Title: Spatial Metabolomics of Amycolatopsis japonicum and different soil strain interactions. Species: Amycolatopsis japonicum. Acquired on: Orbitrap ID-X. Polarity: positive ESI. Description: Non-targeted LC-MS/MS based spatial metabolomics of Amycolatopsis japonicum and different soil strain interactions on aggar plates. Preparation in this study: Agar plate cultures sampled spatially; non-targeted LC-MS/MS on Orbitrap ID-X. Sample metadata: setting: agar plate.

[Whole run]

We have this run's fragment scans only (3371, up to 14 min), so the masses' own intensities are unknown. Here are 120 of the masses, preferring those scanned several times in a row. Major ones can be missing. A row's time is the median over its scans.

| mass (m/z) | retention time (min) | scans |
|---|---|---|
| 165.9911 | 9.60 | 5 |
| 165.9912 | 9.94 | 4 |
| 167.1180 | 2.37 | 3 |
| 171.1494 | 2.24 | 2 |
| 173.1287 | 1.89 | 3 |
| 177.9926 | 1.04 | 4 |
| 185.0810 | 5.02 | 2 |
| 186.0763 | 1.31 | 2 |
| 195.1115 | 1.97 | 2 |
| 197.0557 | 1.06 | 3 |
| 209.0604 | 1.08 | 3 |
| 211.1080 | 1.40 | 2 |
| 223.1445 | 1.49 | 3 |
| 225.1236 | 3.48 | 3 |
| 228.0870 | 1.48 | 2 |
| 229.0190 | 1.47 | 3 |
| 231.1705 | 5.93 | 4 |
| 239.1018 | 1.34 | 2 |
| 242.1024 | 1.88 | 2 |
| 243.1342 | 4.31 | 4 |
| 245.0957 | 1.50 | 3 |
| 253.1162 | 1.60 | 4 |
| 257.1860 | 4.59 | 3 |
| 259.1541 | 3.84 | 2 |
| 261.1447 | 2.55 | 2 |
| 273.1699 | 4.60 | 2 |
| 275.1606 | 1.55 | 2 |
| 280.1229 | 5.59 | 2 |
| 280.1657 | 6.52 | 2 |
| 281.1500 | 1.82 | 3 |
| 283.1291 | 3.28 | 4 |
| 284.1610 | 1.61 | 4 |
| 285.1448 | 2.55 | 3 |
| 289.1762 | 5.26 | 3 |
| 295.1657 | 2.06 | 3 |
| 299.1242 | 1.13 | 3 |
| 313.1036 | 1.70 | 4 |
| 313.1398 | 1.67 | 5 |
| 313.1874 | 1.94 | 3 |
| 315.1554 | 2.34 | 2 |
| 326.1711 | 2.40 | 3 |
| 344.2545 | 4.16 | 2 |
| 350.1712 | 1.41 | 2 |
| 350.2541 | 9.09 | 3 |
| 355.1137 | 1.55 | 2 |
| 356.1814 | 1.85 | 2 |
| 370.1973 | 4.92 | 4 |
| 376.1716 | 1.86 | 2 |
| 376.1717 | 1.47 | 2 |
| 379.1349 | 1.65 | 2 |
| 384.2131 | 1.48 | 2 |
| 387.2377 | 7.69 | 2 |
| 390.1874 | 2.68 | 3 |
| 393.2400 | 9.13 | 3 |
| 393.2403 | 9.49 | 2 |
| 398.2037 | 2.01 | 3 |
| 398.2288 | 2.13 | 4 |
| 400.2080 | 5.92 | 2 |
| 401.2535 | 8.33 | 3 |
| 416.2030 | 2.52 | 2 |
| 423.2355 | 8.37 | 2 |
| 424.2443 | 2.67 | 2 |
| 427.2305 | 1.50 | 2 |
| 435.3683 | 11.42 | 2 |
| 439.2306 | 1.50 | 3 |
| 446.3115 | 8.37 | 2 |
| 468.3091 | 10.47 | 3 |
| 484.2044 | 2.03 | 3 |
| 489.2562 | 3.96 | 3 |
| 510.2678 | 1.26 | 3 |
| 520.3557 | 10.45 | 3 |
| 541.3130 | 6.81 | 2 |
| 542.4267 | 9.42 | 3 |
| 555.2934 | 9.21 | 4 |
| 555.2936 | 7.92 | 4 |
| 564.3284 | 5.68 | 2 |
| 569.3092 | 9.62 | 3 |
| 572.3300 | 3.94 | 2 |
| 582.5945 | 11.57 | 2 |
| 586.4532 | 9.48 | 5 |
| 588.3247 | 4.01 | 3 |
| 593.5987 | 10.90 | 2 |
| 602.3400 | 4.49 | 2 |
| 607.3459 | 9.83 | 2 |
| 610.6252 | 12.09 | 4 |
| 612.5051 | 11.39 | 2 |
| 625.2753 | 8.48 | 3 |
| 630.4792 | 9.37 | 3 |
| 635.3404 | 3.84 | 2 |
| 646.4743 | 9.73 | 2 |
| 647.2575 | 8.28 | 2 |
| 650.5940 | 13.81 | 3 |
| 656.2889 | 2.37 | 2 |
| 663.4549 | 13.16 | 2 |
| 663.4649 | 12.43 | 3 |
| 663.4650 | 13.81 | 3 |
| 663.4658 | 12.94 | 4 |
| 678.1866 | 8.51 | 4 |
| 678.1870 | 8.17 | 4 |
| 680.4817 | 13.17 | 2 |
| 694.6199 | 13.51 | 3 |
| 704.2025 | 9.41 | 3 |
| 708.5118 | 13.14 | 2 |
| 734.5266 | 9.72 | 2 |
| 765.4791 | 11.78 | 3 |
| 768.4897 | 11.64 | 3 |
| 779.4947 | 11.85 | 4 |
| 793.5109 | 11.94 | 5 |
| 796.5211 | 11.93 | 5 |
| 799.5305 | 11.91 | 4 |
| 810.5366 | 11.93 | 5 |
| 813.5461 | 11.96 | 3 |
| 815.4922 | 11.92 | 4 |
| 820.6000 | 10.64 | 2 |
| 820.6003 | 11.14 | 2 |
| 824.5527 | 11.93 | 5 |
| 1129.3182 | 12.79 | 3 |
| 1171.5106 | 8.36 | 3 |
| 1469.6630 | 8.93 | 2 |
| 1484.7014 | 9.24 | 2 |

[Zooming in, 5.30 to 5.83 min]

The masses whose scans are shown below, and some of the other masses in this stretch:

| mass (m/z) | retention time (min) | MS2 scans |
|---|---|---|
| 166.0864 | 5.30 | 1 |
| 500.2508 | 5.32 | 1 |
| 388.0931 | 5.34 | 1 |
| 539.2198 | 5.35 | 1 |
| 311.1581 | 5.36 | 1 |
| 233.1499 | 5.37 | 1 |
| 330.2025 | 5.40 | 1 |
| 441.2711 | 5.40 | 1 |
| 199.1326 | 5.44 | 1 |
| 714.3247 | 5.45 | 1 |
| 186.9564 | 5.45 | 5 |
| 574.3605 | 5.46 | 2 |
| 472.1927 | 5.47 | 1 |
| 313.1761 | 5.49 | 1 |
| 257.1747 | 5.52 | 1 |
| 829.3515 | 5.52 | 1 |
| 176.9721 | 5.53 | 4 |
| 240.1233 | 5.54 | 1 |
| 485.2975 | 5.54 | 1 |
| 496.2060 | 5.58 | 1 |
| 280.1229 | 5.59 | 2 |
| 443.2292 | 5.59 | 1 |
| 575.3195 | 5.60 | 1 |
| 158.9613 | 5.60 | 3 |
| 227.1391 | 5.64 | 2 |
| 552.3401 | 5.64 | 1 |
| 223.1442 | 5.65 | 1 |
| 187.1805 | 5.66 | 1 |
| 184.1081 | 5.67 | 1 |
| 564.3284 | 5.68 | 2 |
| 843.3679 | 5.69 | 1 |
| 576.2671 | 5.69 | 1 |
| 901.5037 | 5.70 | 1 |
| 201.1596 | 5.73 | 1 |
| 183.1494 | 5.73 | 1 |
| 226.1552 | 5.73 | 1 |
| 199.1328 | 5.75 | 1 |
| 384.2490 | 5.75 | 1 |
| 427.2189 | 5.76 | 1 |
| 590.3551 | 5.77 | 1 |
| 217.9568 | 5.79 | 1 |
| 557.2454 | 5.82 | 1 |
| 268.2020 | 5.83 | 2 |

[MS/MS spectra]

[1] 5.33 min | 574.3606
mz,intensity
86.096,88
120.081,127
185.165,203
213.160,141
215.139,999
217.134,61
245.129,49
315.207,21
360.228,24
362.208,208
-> Ion C30H48N5O6+, likely [M+H]+ of C30H47N5O6; structure open. Class: Polypeptides.
Peak assignments: 86.096 C5H12N+ | 120.081 C8H10N+ | 185.165 C10H21N2O+ | 213.160 C11H21N2O2+ | 215.139 C10H19N2O3+ | 217.134 C13H17N2O+ | 245.129 C14H17N2O2+ | 362.208 C19H28N3O4+

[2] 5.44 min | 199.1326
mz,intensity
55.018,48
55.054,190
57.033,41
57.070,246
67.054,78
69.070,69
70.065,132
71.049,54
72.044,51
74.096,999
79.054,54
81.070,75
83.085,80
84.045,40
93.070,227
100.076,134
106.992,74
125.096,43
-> Low-mass fragments fit 93.070 C7H9+, 83.085 C6H11+, 81.070 C6H9+, 79.054 C6H7+, 74.096 C4H12N+, 71.049 C4H7O+, 69.070 C5H9+, 67.054 C5H7+, 57.070 C4H9+, 55.054 C4H7+. Formula: undetermined. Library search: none.

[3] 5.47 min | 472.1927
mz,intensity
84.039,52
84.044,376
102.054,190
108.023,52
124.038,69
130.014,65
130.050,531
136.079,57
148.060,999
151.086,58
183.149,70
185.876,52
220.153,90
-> Low-mass fragments fit 151.086 C8H11N2O+, 148.060 C5H10NO4+, 130.050 C5H8NO3+, 102.054 C4H8NO2+, 84.044 C4H6NO+. Possible markers: 84.044 (glutamate or glutamine fragment). Formula: undetermined. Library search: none.

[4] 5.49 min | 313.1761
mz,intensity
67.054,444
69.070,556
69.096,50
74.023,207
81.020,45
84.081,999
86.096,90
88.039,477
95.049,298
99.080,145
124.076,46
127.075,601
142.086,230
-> Ion C15H25N2O5+, likely [M+H]+ of C15H24N2O5; structure open. Class: Carboxylic acids and derivatives.
Peak assignments: 67.054 C5H7+ | 69.070 C5H9+ | 74.023 C2H4NO2+ | 84.081 C5H10N+ | 86.096 C5H12N+ | 88.039 C3H6NO2+ | 95.049 C6H7O+ | 99.080 C6H11O+ | 124.076 C7H10NO+ | 127.075 C7H11O2+ | 142.086 C7H12NO2+

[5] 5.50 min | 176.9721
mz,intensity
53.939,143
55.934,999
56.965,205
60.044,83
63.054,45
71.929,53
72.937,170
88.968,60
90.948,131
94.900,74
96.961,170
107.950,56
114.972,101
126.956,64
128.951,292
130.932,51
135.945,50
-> Likely inorganic or metal-containing ion.

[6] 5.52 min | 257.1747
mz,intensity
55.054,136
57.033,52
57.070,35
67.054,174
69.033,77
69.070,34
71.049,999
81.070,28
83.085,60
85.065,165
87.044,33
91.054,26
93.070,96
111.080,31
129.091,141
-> Composition C14H25O4+; not identified further.
Peak assignments: 55.054 C4H7+ | 57.033 C3H5O+ | 67.054 C5H7+ | 69.033 C4H5O+ | 71.049 C4H7O+ | 83.085 C6H11+ | 85.065 C5H9O+ | 93.070 C7H9+ | 129.091 C7H13O2+

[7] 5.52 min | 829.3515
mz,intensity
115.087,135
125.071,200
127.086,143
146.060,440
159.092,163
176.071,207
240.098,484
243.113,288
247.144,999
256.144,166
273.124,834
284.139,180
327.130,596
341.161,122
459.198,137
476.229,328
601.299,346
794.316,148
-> Low-mass fragments fit 159.092 C10H11N2+, 127.086 C6H11N2O+, 125.071 C6H9N2O+, 115.087 C5H11N2O+. Possible markers: 159.092 (tryptophan immonium). Formula: undetermined. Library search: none.

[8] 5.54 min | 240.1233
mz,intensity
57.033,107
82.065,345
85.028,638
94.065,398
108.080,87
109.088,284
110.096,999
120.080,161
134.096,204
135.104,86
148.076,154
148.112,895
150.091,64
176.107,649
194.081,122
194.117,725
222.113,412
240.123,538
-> Ion C12H18NO4+, likely [M+H]+ of C12H17NO4; structure open. Class: Carboxylic acids and derivatives.
Peak assignments: 57.033 C3H5O+ | 82.065 C5H8N+ | 85.028 C4H5O2+ | 94.065 C6H8N+ | 108.080 C7H10N+ | 110.096 C7H12N+ | 120.080 C8H10N+ | 134.096 C9H12N+ | 148.076 C9H10NO+ | 148.112 C10H14N+ | 150.091 C9H12NO+ | 176.107 C11H14NO+ | 194.081 C10H12NO3+ | 194.117 C11H16NO2+ | 222.113 C12H16NO3+ | 240.123 precursor

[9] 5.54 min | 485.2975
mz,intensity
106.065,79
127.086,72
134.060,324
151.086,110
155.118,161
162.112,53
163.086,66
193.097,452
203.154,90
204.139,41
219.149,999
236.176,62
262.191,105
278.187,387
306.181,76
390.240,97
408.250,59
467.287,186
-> Losses from the precursor: H2O to 467.287. Candidate ion formulas, none certain: C23H41N4O7+ 0.70. If right, neutral C23H40N4O7, [M+H]+. Assuming C23H41N4O7+: assigned ions: 467.287 C23H39N4O6+, 408.250 C21H34N3O5+, 390.240 C21H32N3O4+, 306.181 C16H24N3O3+, 278.187 C15H24N3O2+, 262.191 C15H24N3O+, 236.176 C13H22N3O+, 219.149 C13H19N2O+, 204.139 C13H18NO+, 203.154 C13H19N2+, 193.097 C10H13N2O2+, 163.086 C9H11N2O+, 162.112 C7H16NO3+, 155.118 C8H15N2O+, 151.086 C8H11N2O+, 134.060 C8H8NO+, 127.086 C6H11N2O+, 106.065 C7H8N+. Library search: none.

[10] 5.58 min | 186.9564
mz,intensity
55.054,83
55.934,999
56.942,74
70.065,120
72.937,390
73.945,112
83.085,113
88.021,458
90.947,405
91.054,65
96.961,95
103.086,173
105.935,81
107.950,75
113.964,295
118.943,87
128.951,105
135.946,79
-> Likely inorganic or metal-containing ion.

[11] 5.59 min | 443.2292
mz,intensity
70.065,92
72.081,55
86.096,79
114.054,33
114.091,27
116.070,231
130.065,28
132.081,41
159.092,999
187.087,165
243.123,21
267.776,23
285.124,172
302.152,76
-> Ion C23H31N4O5+, likely [M+H]+ of C23H30N4O5; structure open.
Peak assignments: 70.065 C4H8N+ | 72.081 C4H10N+ | 86.096 C5H12N+ | 116.070 C5H10NO2+ | 132.081 C9H10N+ | 159.092 C10H11N2+ | 187.087 C11H11N2O+ | 285.124 C16H17N2O3+
Structure candidates for C23H30N4O5 [M+H]+, most likely first: CCC(C)C(NC=O)C(=O)NC(Cc1c[nH]c2ccccc12)C(=O)N1CCCC1C(=O)O (in silico): 13% | CC(=O)NC(C(=O)NC(Cc1c[nH]c2ccccc12)C(=O)N1CCCC1C(=O)O)C(C)C (in silico): 3% | other: 84%

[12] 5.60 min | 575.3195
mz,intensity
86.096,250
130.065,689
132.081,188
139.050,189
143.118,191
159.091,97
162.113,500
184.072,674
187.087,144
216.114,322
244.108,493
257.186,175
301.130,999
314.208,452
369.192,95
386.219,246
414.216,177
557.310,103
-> Low-mass fragments fit 162.113 C7H16NO3+, 159.091 C10H11N2+, 143.118 C7H15N2O+, 139.050 C6H7N2O2+, 132.081 C9H10N+, 130.065 C9H8N+, 86.096 C5H12N+. Possible markers: 130.065 (indole methylene). Candidate ion formulas, none certain: C28H43N6O7+ 0.21. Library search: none.

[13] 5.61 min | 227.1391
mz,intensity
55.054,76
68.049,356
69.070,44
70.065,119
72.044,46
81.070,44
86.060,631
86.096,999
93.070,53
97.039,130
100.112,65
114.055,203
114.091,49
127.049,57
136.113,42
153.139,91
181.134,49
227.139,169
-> Tentative: cyclo(L-Leu-L-4-Hyp) (C11H18N2O3, [M+H]+), CC(C)CC1NC(=O)C2CC(O)CN2C1=O, or a close isomer. Class: Organic acids and derivatives > Carboxylic acids and derivatives.
Peak assignments: 68.049 C4H6N+ | 69.070 C5H9+ | 70.065 C4H8N+ | 72.044 C3H6NO+ | 81.070 C6H9+ | 86.060 C4H8NO+ | 86.096 C5H12N+ | 93.070 C7H9+ | 114.055 C5H8NO2+ | 114.091 C6H12NO+ | 136.113 C9H14N+ | 153.139 C9H17N2+ | 181.134 C10H17N2O+ | 227.139 precursor

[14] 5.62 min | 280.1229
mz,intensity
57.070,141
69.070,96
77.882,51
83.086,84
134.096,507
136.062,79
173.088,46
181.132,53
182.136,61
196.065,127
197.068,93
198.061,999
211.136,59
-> Composition C12H18N5OS+; not identified further. A better scan would help confirm this. Some main peaks are unassigned, so the spectrum may be mixed.

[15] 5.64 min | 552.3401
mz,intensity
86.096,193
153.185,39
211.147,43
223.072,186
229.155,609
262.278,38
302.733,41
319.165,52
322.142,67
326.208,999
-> Composition C27H46N5O7+; not identified further. Class: Polypeptides.
Peak assignments: 86.096 C5H12N+ | 229.155 C11H21N2O3+ | 319.165 C17H23N2O4+ | 326.208 C16H28N3O4+

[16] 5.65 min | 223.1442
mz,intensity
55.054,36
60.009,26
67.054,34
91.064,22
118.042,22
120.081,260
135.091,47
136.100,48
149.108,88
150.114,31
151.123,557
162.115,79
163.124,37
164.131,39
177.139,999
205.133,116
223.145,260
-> Composition C12H19N2O2+; not identified further.
Peak assignments: 120.081 C8H10N+ | 135.091 C8H11N2+ | 149.108 C9H13N2+ | 151.123 C9H15N2+ | 177.139 C11H17N2+ | 205.133 C12H17N2O+ | 223.145 precursor

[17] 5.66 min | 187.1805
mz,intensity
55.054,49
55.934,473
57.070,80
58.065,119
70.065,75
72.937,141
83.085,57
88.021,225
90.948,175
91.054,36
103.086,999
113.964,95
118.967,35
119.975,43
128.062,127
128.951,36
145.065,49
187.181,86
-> Ion C10H23N2O+, likely [M+H]+ of C10H22N2O; structure open. Some main peaks are unassigned, so the spectrum may be mixed.

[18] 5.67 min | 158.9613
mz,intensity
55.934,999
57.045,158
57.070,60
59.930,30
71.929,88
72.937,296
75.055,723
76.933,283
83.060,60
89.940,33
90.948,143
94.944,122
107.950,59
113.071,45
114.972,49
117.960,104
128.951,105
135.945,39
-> Likely salt cluster ion.

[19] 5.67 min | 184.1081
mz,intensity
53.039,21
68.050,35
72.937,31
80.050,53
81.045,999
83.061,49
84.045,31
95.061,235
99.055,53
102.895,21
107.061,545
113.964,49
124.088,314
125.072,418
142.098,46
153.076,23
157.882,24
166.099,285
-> Ion C8H14N3O2+, likely [M+H]+ of C8H13N3O2; structure open.
Peak assignments: 80.050 C5H6N+ | 81.045 C4H5N2+ | 83.061 C4H7N2+ | 95.061 C5H7N2+ | 99.055 C4H7N2O+ | 107.061 C6H7N2+ | 124.088 C6H10N3+ | 125.072 C6H9N2O+ | 142.098 C6H12N3O+
Structure candidates for C8H13N3O2 [M+H]+, most likely first: N-[(2S)-1-hydroxy-3-(1H-imidazol-5-yl)propan-2-yl]acetamide, CC(=O)NC(CO)Cc1c[nH]cn1 (in silico): 21% | other: 79%

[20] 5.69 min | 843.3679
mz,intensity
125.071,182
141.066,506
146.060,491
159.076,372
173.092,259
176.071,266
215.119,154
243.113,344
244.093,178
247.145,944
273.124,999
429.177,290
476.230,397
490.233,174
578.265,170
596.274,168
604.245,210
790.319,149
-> Low-mass fragments fit 173.092 C7H13N2O3+, 159.076 C6H11N2O3+, 141.066 C6H9N2O2+, 125.071 C6H9N2O+. Formula: undetermined. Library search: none.

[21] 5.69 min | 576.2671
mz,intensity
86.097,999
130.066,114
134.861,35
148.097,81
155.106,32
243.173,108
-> Low-mass fragments fit 148.097 C6H14NO3+, 86.097 C5H12N+. Possible markers: 86.097 (leucine or isoleucine immonium). Formula: undetermined. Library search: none.

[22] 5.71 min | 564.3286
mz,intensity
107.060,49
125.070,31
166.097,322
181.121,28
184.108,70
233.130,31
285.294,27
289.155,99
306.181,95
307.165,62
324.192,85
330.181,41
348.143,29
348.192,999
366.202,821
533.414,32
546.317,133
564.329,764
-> Formula C29H45N3O8 ([M+H]+), rings plus double bonds: 9. No structure assigned.
Peak assignments: 107.060 C6H7N2+ | 166.097 C8H12N3O+ | 184.108 C8H14N3O2+ | 289.155 C16H21N2O3+ | 306.181 C16H24N3O3+ | 307.165 C16H23N2O4+ | 324.192 C16H26N3O4+ | 330.181 C18H24N3O3+ | 348.192 C18H26N3O4+ | 366.202 C18H28N3O5+ | 546.317 C29H44N3O7+ | 564.329 precursor

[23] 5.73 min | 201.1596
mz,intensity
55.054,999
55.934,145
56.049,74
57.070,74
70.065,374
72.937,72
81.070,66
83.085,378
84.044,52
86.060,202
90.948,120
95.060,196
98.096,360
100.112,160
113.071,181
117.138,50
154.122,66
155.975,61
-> Ion C10H21N2O2+, likely [M+H]+ of C10H20N2O2; structure open.
Peak assignments: 55.054 C4H7+ | 56.049 C3H6N+ | 57.070 C4H9+ | 70.065 C4H8N+ | 81.070 C6H9+ | 83.085 C6H11+ | 84.044 C4H6NO+ | 86.060 C4H8NO+ | 95.060 C5H7N2+ | 98.096 C6H12N+ | 100.112 C6H14N+ | 113.071 C5H9N2O+ | 117.138 C6H17N2+ | 154.122 C9H16NO+

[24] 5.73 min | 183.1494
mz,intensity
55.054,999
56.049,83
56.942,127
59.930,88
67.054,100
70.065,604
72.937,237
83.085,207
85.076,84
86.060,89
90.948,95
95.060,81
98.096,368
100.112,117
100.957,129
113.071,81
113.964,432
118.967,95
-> Elutes with scan 23, and together they fit one molecule, C10H20N2O2, as [M+H]+ there and [M+H-H2O]+ here. So this ion is probably C10H19N2O+.
Peak assignments: 55.054 C4H7+ | 56.049 C3H6N+ | 67.054 C5H7+ | 70.065 C4H8N+ | 83.085 C6H11+ | 85.076 C4H9N2+ | 86.060 C4H8NO+ | 95.060 C5H7N2+ | 98.096 C6H12N+ | 100.112 C6H14N+ | 113.071 C5H9N2O+

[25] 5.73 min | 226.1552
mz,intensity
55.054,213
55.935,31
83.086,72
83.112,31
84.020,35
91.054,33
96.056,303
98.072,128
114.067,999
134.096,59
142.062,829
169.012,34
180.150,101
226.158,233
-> Best ion formula, uncertain: C11H20N3O2+.
Peak assignments: 55.054 C4H7+ | 83.086 C6H11+ | 96.056 C4H6N3+ | 98.072 C4H8N3+ | 114.067 C4H8N3O+ | 134.096 C9H12N+ | 180.150 C10H18N3+

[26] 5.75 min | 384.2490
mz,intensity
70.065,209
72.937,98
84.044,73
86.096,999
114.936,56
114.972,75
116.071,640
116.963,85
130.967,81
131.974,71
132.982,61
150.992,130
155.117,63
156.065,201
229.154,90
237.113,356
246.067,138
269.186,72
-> Best ion formula, uncertain: C19H34N3O5+.
Peak assignments: 70.065 C4H8N+ | 84.044 C4H6NO+ | 86.096 C5H12N+ | 116.071 C5H10NO2+ | 155.117 C8H15N2O+ | 156.065 C7H10NO3+ | 229.154 C11H21N2O3+ | 237.113 C13H17O4+ | 269.186 C14H25N2O3+
Structure candidates, most likely first: CCOC(=O)C(C)NC(=O)C(CC(C)C)NC(=O)C(CC(=O)NO)CC(C)C as [M+H-H2O]+: 11% | CCC(C)C(NC(C)=O)C(=O)NC(C(=O)N1CCCC1C(=O)O)C(C)CC as [M+H]+ (in silico): 4% | CCC(C)C(NC(=O)C(CC(C)C)NC(C)=O)C(=O)N1CCCC1C(=O)O as [M+H]+ (in silico): 3% | other: 82%

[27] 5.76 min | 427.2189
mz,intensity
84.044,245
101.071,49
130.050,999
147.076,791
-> Candidate ion formulas, none certain: C19H31N4O7+ 0.51. If right, neutral C19H30N4O7, [M+H]+. Assuming C19H31N4O7+: peaks explained: 147.076 C5H11N2O3+, 130.050 C5H8NO3+, 101.071 C4H9N2O+, 84.044 C4H6NO+. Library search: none.

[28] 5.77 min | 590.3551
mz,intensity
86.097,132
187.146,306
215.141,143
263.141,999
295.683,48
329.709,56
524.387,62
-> Ion C30H48N5O7+, likely [M+H]+ of C30H47N5O7; structure open. Class: Polypeptides.
Peak assignments: 86.097 C5H12N+ | 215.141 C13H17N3+• | 263.141 C17H17N3+•

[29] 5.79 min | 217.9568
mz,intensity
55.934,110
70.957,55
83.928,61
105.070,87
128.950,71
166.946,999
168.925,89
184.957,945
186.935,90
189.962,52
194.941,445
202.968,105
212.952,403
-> Likely inorganic or metal-containing ion.

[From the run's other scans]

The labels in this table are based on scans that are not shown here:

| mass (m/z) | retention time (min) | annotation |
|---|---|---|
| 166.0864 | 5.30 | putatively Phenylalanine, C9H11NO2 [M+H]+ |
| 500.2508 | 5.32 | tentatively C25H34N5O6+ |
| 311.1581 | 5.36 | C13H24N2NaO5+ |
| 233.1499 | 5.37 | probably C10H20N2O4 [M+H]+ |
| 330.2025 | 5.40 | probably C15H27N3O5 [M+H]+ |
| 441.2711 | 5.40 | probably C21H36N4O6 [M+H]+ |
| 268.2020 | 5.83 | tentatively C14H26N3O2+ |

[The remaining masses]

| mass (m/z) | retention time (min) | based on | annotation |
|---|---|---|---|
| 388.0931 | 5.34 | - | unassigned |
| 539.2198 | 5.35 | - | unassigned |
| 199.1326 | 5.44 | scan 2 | unassigned |
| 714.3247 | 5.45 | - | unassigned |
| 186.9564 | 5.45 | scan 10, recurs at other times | probably an inorganic or metal-containing ion (perhaps background, or a peak's tail) |
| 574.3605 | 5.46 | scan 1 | probably C30H47N5O6 [M+H]+ |
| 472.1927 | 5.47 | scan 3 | unassigned |
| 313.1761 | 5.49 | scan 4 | probably C15H24N2O5 [M+H]+ |
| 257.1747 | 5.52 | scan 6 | C14H25O4+ |
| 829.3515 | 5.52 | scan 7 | unassigned |
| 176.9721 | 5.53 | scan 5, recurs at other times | probably an inorganic or metal-containing ion (perhaps background, or a peak's tail) |
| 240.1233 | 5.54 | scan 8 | probably C12H17NO4 [M+H]+ |
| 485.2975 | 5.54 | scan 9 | unassigned |
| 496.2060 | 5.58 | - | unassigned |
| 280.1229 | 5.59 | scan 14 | probably C12H18N5OS+ (the spectrum may be mixed) |
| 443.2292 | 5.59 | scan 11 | probably C23H30N4O5 [M+H]+ |
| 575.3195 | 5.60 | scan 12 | unassigned |
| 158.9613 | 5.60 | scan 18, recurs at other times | probably a salt cluster ion (perhaps background, or a peak's tail) |
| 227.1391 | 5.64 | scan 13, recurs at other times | tentatively cyclo(L-Leu-L-4-Hyp) or an isomer, C11H18N2O3 [M+H]+ (perhaps background, or a peak's tail) |
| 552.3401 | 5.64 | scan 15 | C27H46N5O7+ |
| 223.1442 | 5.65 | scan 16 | C12H19N2O2+ |
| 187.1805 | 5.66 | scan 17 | probably C10H22N2O [M+H]+ (the spectrum may be mixed) |
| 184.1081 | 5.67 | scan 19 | probably C8H13N3O2 [M+H]+ |
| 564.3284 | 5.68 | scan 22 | probably C29H45N3O8 [M+H]+ |
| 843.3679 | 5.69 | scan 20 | unassigned |
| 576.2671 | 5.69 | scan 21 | unassigned |
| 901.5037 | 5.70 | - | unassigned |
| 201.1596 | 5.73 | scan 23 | probably C10H20N2O2 [M+H]+ |
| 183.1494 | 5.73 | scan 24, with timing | probably [M+H-H2O]+ of the molecule that gives 201.1596 (C10H20N2O2) |
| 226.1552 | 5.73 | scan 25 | tentatively C11H20N3O2+ |
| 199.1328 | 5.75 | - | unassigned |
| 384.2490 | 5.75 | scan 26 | tentatively C19H34N3O5+ |
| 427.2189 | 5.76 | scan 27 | unassigned |
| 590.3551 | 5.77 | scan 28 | probably C30H47N5O7 [M+H]+ |
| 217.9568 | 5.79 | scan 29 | probably an inorganic or metal-containing ion |
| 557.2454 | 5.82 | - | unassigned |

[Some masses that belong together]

- At 5.73 min, 2 masses probably come from one molecule, C10H20N2O2: 201.1596 [M+H]+ and 183.1494 [M+H-H2O]+.